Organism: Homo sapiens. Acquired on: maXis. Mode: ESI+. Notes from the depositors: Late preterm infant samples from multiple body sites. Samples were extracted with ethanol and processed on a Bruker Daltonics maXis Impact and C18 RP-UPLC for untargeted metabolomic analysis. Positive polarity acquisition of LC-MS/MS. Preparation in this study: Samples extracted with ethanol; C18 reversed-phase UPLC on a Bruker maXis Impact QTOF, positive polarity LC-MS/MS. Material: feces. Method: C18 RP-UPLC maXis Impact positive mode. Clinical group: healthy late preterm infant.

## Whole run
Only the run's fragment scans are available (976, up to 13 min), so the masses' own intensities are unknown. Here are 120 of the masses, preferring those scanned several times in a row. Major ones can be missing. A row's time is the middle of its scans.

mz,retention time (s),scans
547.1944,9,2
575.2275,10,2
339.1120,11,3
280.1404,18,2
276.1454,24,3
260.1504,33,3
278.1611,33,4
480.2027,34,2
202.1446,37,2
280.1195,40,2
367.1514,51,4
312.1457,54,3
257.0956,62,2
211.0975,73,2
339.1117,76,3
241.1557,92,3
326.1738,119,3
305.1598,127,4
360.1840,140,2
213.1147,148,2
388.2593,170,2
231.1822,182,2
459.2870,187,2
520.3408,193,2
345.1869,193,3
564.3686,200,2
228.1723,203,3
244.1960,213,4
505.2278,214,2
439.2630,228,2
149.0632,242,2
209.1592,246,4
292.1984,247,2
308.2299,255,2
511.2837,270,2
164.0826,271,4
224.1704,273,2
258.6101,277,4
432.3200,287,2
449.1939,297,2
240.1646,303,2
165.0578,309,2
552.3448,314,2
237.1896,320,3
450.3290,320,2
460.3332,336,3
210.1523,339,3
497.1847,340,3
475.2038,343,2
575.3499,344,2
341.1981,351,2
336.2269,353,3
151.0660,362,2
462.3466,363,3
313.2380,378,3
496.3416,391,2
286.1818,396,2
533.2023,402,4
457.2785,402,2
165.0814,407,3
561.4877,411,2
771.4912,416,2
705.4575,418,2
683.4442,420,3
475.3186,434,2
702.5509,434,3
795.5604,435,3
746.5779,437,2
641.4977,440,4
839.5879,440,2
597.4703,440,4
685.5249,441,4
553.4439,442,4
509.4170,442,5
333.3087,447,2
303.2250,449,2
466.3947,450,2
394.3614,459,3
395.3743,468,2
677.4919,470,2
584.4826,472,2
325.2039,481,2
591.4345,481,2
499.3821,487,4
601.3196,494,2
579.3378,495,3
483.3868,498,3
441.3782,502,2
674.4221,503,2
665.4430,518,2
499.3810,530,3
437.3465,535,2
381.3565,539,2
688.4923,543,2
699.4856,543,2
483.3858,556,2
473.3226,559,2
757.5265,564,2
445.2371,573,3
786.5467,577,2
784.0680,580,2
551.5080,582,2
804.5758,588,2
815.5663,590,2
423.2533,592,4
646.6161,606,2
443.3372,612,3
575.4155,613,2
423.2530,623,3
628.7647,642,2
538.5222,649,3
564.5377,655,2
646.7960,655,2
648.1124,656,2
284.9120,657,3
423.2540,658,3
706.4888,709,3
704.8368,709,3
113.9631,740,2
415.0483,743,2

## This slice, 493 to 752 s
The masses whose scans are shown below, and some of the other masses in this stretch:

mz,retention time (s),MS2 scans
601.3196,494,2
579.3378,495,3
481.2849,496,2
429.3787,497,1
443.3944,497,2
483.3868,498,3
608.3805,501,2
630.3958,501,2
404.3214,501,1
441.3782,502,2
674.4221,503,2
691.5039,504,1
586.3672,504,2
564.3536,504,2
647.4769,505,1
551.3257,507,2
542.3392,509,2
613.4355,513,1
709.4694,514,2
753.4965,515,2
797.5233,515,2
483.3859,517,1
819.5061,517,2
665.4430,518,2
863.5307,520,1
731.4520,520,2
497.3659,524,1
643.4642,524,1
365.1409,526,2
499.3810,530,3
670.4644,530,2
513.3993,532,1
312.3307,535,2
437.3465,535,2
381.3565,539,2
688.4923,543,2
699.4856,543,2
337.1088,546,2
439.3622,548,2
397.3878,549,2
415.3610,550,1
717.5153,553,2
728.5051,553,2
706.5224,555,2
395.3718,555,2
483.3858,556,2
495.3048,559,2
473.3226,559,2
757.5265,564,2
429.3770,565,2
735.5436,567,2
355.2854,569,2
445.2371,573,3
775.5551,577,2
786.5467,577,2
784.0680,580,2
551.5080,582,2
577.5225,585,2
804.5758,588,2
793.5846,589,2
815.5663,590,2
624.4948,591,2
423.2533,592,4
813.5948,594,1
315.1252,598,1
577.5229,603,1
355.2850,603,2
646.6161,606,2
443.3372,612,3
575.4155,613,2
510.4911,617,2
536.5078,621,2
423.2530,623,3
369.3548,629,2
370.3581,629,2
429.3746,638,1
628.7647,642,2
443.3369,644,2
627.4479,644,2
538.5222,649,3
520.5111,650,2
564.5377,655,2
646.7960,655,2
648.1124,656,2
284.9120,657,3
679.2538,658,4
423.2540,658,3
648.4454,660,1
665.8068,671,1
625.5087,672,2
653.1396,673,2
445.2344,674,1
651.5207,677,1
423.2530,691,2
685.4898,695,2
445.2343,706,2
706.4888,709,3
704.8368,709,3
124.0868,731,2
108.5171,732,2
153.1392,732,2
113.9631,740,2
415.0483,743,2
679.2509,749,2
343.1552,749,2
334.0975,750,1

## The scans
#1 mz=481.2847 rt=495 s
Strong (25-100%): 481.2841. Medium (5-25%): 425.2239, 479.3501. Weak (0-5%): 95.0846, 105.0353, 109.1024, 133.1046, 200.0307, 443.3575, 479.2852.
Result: Best ion formula, uncertain: C32H37N2O2+. A better scan would help confirm this.

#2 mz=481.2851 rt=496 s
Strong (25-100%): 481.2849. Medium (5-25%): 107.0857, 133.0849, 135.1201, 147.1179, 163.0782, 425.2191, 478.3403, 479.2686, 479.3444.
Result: Best ion formula, uncertain: C32H37N2O2+. A better scan would help confirm this.

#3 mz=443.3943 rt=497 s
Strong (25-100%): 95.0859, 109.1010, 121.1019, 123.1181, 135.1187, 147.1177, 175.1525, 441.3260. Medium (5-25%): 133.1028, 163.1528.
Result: Best ion formula, uncertain: C30H51O2+. A better scan would help confirm this.

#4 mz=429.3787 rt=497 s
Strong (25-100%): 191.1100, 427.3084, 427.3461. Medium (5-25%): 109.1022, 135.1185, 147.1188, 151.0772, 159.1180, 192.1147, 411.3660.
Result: The ion is C29H49O2+. A better scan would help confirm this. Much of the strong signal is not assigned to this ion.

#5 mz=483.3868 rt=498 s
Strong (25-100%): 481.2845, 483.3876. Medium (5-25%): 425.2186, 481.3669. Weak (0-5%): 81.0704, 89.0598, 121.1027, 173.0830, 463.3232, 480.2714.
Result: Fragments with one fitting formula: 89.0598 C4H9O2+, 81.0704 C6H9+.

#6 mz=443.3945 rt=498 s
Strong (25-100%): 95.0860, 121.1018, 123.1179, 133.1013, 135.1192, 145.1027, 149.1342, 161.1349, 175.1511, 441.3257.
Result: Best ion formula, uncertain: C30H51O2+. A better scan would help confirm this.

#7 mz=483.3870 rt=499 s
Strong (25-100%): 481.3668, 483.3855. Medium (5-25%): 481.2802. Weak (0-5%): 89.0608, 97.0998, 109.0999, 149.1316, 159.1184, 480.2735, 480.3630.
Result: Best ion formula, uncertain: C30H52NaO3+. A better scan would help confirm this.

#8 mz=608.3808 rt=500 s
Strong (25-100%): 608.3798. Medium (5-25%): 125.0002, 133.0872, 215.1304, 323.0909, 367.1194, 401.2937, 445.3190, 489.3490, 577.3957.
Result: Unknown.

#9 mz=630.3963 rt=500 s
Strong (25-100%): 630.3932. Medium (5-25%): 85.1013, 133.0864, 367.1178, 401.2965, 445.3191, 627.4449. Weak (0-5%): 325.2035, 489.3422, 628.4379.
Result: Fragments with one fitting formula: 85.1013 C6H13+.

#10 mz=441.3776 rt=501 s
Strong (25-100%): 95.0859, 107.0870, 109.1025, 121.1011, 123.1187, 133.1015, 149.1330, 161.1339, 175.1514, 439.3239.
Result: The ion is C30H49O2+. A better scan would help confirm this.

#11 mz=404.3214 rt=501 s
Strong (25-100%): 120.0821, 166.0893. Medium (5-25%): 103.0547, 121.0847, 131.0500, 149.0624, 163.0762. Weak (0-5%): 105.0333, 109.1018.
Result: Likely Phe-C16:0, CCCCCCCCCCCCCCCC(=O)NC(Cc1ccccc1)C(=O)O or a close isomer (C25H41NO3, [M+H]+).
Peak assignments:
163.0762 C10H11O2+
131.0500 C9H7O+
120.0821 C8H10N+
103.0547 C8H7+

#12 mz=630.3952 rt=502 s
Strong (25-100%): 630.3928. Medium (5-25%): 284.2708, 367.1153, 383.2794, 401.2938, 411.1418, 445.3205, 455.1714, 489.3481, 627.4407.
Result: Unassigned.

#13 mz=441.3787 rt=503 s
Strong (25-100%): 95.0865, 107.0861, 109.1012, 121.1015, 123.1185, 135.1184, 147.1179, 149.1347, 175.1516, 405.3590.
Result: Best ion formula, uncertain: C30H49O2+. A better scan would help confirm this.

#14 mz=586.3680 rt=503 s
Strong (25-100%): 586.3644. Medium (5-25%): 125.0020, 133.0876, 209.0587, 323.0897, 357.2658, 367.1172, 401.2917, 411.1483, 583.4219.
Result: Unknown.

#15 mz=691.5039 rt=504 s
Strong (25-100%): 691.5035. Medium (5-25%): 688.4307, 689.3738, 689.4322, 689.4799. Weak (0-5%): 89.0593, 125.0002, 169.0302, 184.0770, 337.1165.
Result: Fragments with one fitting formula: 89.0593 C4H9O2+.

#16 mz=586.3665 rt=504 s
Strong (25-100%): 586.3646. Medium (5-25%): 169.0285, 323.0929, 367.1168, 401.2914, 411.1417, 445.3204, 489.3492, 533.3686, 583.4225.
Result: Not annotated.

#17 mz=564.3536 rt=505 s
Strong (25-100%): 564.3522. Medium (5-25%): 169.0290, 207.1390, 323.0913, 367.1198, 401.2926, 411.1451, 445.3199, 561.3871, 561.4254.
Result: Unknown.

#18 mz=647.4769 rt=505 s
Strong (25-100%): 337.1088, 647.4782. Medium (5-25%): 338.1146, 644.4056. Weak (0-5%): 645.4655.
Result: Candidate ion formulas, none certain: C34H68N2O7P+ 0.09.

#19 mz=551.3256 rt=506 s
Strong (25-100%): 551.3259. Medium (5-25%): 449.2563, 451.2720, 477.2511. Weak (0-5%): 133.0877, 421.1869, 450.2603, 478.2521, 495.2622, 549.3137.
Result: Losses from the precursor: C4H8 to 495.2622.

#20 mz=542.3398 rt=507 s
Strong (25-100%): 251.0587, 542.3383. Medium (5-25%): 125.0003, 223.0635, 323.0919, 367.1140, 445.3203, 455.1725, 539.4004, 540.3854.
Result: Not annotated.

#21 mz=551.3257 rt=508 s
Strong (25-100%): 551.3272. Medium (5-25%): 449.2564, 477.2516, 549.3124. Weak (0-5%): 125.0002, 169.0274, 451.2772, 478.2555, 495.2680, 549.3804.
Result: No confident match or formula.

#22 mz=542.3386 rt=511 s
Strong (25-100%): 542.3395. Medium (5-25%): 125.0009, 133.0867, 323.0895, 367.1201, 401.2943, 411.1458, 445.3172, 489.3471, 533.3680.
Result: Fragments with one fitting formula: 133.0867 C6H13O3+.

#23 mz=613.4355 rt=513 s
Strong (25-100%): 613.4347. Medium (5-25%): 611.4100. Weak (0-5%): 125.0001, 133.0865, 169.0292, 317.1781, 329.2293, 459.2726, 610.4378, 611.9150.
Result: Best ion formula, uncertain: C32H62NaO9+. This ion alone may not settle the call.

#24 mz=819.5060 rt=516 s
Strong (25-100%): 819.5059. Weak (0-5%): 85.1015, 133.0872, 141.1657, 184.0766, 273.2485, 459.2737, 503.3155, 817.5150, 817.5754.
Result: Fragments with one fitting formula: 85.1015 C6H13+.

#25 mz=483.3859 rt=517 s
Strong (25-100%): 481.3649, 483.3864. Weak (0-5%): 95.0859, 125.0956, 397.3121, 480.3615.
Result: Candidate ion formulas, none certain: C32H51O3+ 0.69. Top candidate: [M+H]+ of C32H50O3.

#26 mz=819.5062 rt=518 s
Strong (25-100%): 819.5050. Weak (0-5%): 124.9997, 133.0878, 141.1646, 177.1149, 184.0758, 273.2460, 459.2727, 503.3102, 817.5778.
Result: Fragments with one fitting formula: 141.1646 C10H21+.

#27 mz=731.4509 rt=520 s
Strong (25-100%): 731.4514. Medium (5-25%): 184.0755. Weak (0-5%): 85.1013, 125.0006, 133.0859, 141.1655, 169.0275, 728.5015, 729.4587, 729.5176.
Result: Fragments with one fitting formula: 85.1013 C6H13+.

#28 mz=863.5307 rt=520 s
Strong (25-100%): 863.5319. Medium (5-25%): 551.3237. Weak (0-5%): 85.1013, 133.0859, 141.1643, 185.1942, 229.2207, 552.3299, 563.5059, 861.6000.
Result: Fragments with one fitting formula: 141.1643 C10H21+, 85.1013 C6H13+.

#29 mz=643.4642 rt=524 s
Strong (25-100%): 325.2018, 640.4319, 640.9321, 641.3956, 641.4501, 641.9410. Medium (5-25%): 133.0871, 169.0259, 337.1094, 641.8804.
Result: No annotation.

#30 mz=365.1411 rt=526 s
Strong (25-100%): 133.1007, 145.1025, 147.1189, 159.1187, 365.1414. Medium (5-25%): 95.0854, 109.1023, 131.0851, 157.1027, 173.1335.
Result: Best ion formula, uncertain: C22H21O5+.
Peak assignments:
365.1414 precursor
145.1025 C11H13+
133.1007 C10H13+
131.0851 C10H11+
109.1023 C8H13+
95.0854 C7H11+

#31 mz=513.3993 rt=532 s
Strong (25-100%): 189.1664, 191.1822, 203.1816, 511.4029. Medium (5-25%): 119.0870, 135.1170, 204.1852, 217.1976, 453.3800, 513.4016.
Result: The ion is C33H53O4+. A better scan would help confirm this. Much of the strong signal is not assigned to this ion.

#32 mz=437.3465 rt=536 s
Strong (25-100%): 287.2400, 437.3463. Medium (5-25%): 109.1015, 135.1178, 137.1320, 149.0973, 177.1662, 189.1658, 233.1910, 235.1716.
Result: Candidate ion formulas, none certain: C27H49O2S+ 0.76. Under C27H49O2S+: peaks explained: 287.2400 C17H35OS+, 235.1716 C12H27O2S+, 233.1910 C16H25O+, 149.0973 C10H13O+, 137.1320 C10H17+, 135.1178 C10H15+, 109.1015 C8H13+.

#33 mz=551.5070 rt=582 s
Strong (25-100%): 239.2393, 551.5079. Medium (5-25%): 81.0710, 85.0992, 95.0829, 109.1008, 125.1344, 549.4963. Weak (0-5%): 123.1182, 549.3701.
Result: Fragments with one fitting formula: 123.1182 C9H15+, 81.0710 C6H9+.

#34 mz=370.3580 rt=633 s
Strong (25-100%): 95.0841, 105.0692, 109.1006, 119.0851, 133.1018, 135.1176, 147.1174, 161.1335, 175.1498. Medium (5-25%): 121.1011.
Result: Best ion formula, uncertain: C27H45+. The selected precursor is its M+1 isotope peak.

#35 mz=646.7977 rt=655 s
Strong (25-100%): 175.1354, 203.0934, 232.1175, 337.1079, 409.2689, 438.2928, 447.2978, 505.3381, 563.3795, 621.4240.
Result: Unknown.

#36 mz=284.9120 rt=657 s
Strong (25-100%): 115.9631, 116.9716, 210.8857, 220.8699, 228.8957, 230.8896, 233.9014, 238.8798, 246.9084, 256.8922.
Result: Reads as inorganic or metal-containing ion.

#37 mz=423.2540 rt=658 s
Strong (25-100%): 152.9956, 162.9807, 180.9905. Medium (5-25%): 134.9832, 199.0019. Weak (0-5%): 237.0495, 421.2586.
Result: [M+H]+ of C20H39O7P; best candidate, uncertain: dibutyl 2-dibutoxyphosphorylbutanedioate, CCCCOC(=O)CC(C(=O)OCCCC)P(=O)(OCCCC)OCCCC. A better scan would help confirm this.
Peak assignments:
180.9905 C4H6O6P+
152.9956 C3H6O5P+
134.9832 C3H4O4P+
Ranked candidates for C20H39O7P [M+H]+:
dibutyl 2-dibutoxyphosphorylbutanedioate, CCCCOC(=O)CC(C(=O)OCCCC)P(=O)(OCCCC)OCCCC 0.56
not listed 0.44

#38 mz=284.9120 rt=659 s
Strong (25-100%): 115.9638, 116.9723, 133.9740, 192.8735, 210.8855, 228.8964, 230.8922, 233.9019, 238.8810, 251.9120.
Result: Reads as inorganic or metal-containing ion.

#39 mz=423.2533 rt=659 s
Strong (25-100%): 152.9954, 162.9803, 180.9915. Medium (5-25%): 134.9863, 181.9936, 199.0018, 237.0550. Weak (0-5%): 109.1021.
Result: Best ion formula, uncertain: C20H40O7P+. This ion alone may not settle the call. Much of the strong signal is not assigned to this ion.

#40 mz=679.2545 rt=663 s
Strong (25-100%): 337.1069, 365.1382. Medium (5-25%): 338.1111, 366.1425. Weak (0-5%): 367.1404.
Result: Candidate ion formulas, none certain: C40H39O10+ 0.10.

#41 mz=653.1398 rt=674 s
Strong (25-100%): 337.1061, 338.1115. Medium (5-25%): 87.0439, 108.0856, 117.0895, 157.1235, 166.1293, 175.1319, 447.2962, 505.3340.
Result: Fragments with one fitting formula: 157.1235 C9H17O2+, 87.0439 C4H7O2+.

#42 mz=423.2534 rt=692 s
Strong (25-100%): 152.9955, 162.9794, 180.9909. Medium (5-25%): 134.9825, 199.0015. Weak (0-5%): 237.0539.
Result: [M+H]+ of C20H39O7P; best candidate, uncertain: dibutyl 2-dibutoxyphosphorylbutanedioate, CCCCOC(=O)CC(C(=O)OCCCC)P(=O)(OCCCC)OCCCC.
Peak assignments:
237.0539 C8H14O6P+
180.9909 C4H6O6P+
162.9794 C4H4O5P+
152.9955 C3H6O5P+
Ranked candidates for C20H39O7P [M+H]+:
dibutyl 2-dibutoxyphosphorylbutanedioate, CCCCOC(=O)CC(C(=O)OCCCC)P(=O)(OCCCC)OCCCC 0.64
not listed 0.36

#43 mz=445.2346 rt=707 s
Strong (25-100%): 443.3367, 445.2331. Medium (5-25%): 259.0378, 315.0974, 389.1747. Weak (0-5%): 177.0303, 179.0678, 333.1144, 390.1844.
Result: Best ion formula, uncertain: C20H39NaO7P+. The call may need more than this one scan. Much of the strong signal is not assigned to this ion.

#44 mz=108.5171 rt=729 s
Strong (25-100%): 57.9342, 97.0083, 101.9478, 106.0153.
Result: Reads as inorganic or metal-containing ion. A better scan would help confirm this.

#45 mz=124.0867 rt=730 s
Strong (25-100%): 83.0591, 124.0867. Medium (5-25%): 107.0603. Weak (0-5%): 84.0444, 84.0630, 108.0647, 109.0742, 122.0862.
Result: The ion is C6H10N3+. A better scan would help confirm this.

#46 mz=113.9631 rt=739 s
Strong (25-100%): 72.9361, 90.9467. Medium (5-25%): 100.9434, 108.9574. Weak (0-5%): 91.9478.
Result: Reads as inorganic or metal-containing ion.

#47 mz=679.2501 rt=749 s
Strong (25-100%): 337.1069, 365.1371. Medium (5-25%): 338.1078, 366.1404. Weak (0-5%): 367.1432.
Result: No annotation.

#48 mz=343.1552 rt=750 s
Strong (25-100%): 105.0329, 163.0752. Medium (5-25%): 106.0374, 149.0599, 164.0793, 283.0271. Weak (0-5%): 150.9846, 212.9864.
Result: [M+H]+ of C20H22O5; best candidate, uncertain: Di(propylene glycol) dibenzoate, CC(COCC(C)OC(=O)c1ccccc1)OC(=O)c1ccccc1. Likely class: Benzene and substituted derivatives.
Peak assignments:
163.0752 C10H11O2+
149.0599 C9H9O2+
105.0329 C7H5O+
Ranked candidates for C20H22O5 [M+H]+:
Di(propylene glycol) dibenzoate, CC(COCC(C)OC(=O)c1ccccc1)OC(=O)c1ccccc1 0.60
2-(2-benzoyloxypropoxy)propyl benzoate, CC(COC(=O)c1ccccc1)OCC(C)OC(=O)c1ccccc1 0.11
3-(3-benzoyloxypropoxy)propyl benzoate, O=C(OCCCOCCCOC(=O)c1ccccc1)c1ccccc1 0.10
2-(1-benzoyloxypropan-2-yloxy)propyl benzoate, CC(COC(=O)c1ccccc1)OC(C)COC(=O)c1ccccc1 0.09
not listed 0.10

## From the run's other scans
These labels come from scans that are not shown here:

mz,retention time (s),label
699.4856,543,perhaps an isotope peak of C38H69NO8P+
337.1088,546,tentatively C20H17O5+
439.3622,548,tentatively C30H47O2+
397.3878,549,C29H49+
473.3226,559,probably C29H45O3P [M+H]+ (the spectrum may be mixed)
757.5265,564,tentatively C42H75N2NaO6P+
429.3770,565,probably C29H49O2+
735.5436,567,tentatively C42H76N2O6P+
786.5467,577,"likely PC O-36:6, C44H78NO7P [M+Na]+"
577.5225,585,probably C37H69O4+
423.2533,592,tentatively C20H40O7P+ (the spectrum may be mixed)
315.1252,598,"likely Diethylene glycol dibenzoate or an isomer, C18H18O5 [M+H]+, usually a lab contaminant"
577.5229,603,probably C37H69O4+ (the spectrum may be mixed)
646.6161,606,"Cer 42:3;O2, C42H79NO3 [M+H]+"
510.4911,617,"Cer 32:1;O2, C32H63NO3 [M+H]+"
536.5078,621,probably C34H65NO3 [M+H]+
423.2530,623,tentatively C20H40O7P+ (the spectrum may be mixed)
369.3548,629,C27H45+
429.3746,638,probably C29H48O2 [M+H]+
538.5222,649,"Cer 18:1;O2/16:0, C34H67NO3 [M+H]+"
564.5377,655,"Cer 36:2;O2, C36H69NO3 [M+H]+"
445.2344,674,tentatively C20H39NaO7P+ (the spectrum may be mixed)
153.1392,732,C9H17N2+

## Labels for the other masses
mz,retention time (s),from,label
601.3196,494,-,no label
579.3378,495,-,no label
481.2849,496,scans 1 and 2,tentatively C32H37N2O2+
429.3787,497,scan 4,probably C29H49O2+ (the spectrum may be mixed)
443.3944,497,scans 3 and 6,tentatively C30H51O2+
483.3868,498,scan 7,tentatively C30H52NaO3+
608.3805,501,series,"likely an ethoxylated polymer, in a series 44.026 Da apart in neutral mass"
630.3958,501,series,"likely an ethoxylated polymer, in a series 44.026 Da apart in neutral mass"
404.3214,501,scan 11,"likely Phe-C16:0 or an isomer, C25H41NO3 [M+H]+"
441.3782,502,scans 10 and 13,probably C30H49O2+
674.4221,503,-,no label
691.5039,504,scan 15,no label
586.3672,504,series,"likely an ethoxylated polymer, in a series 44.026 Da apart in neutral mass"
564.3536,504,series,"likely an ethoxylated polymer, in a series 44.026 Da apart in neutral mass"
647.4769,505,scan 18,no label
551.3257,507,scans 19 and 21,no label
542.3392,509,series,"likely an ethoxylated polymer, in a series 44.026 Da apart in neutral mass"
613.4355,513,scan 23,tentatively C32H62NaO9+
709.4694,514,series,"likely an ethoxylated polymer, in a series 44.026 Da apart in neutral mass"
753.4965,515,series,"likely an ethoxylated polymer, in a series 44.026 Da apart in neutral mass"
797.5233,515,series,"likely an ethoxylated polymer, in a series 44.026 Da apart in neutral mass"
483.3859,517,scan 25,no label
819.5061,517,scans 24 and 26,no label
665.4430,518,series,"likely an ethoxylated polymer, in a series 44.026 Da apart in neutral mass"
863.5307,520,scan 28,no label
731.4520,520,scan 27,no label
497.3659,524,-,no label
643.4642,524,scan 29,no label
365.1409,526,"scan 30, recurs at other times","tentatively C22H21O5+ (perhaps background, or a peak's tail)"
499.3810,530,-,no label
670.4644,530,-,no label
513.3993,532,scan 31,probably C33H53O4+ (the spectrum may be mixed)
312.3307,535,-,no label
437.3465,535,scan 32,no label
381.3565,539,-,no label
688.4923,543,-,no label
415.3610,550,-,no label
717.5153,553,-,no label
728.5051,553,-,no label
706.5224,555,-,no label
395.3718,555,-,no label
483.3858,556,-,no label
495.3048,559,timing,probably [M+Na]+ of the molecule that gives 473.3226 (C29H45O3P)
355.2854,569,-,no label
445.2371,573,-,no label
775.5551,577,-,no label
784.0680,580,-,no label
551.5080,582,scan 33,no label
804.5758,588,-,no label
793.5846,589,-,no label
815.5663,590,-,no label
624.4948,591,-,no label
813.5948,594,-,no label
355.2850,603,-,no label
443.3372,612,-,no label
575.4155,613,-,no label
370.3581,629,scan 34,perhaps an isotope peak of C27H45+
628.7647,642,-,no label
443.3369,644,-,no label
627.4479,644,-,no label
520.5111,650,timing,probably [M+H-H2O]+ of the molecule that gives 538.5222 (Cer 18:1;O2/16:0)
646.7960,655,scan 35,no label
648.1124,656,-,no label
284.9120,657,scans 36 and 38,probably an inorganic or metal-containing ion
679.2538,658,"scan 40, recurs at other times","no label (perhaps background, or a peak's tail)"
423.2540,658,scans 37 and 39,"tentatively dibutyl 2-dibutoxyphosphorylbutanedioate, C20H39O7P [M+H]+, usually a lab contaminant"
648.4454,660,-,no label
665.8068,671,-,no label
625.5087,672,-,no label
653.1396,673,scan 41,no label
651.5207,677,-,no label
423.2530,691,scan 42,"tentatively dibutyl 2-dibutoxyphosphorylbutanedioate, C20H39O7P [M+H]+, usually a lab contaminant"
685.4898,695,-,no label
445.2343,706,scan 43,tentatively C20H39NaO7P+ (the spectrum may be mixed)
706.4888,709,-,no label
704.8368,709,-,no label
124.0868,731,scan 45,probably C6H10N3+
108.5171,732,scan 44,probably an inorganic or metal-containing ion
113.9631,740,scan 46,probably an inorganic or metal-containing ion
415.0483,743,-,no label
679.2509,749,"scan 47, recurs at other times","no label (perhaps background, or a peak's tail)"
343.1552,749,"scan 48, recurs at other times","tentatively Di(propylene glycol) dibenzoate, C20H22O5 [M+H]+, usually a lab contaminant (perhaps background, or a peak's tail)"
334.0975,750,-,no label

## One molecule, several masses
- At 559 s, 2 masses probably come from one molecule, C29H45O3P: 473.3226 [M+H]+ and 495.3048 [M+Na]+.
- At 649 s, 2 masses probably come from one molecule, Cer 18:1;O2/16:0 (C34H67NO3): 538.5222 [M+H]+ and 520.5111 [M+H-H2O]+.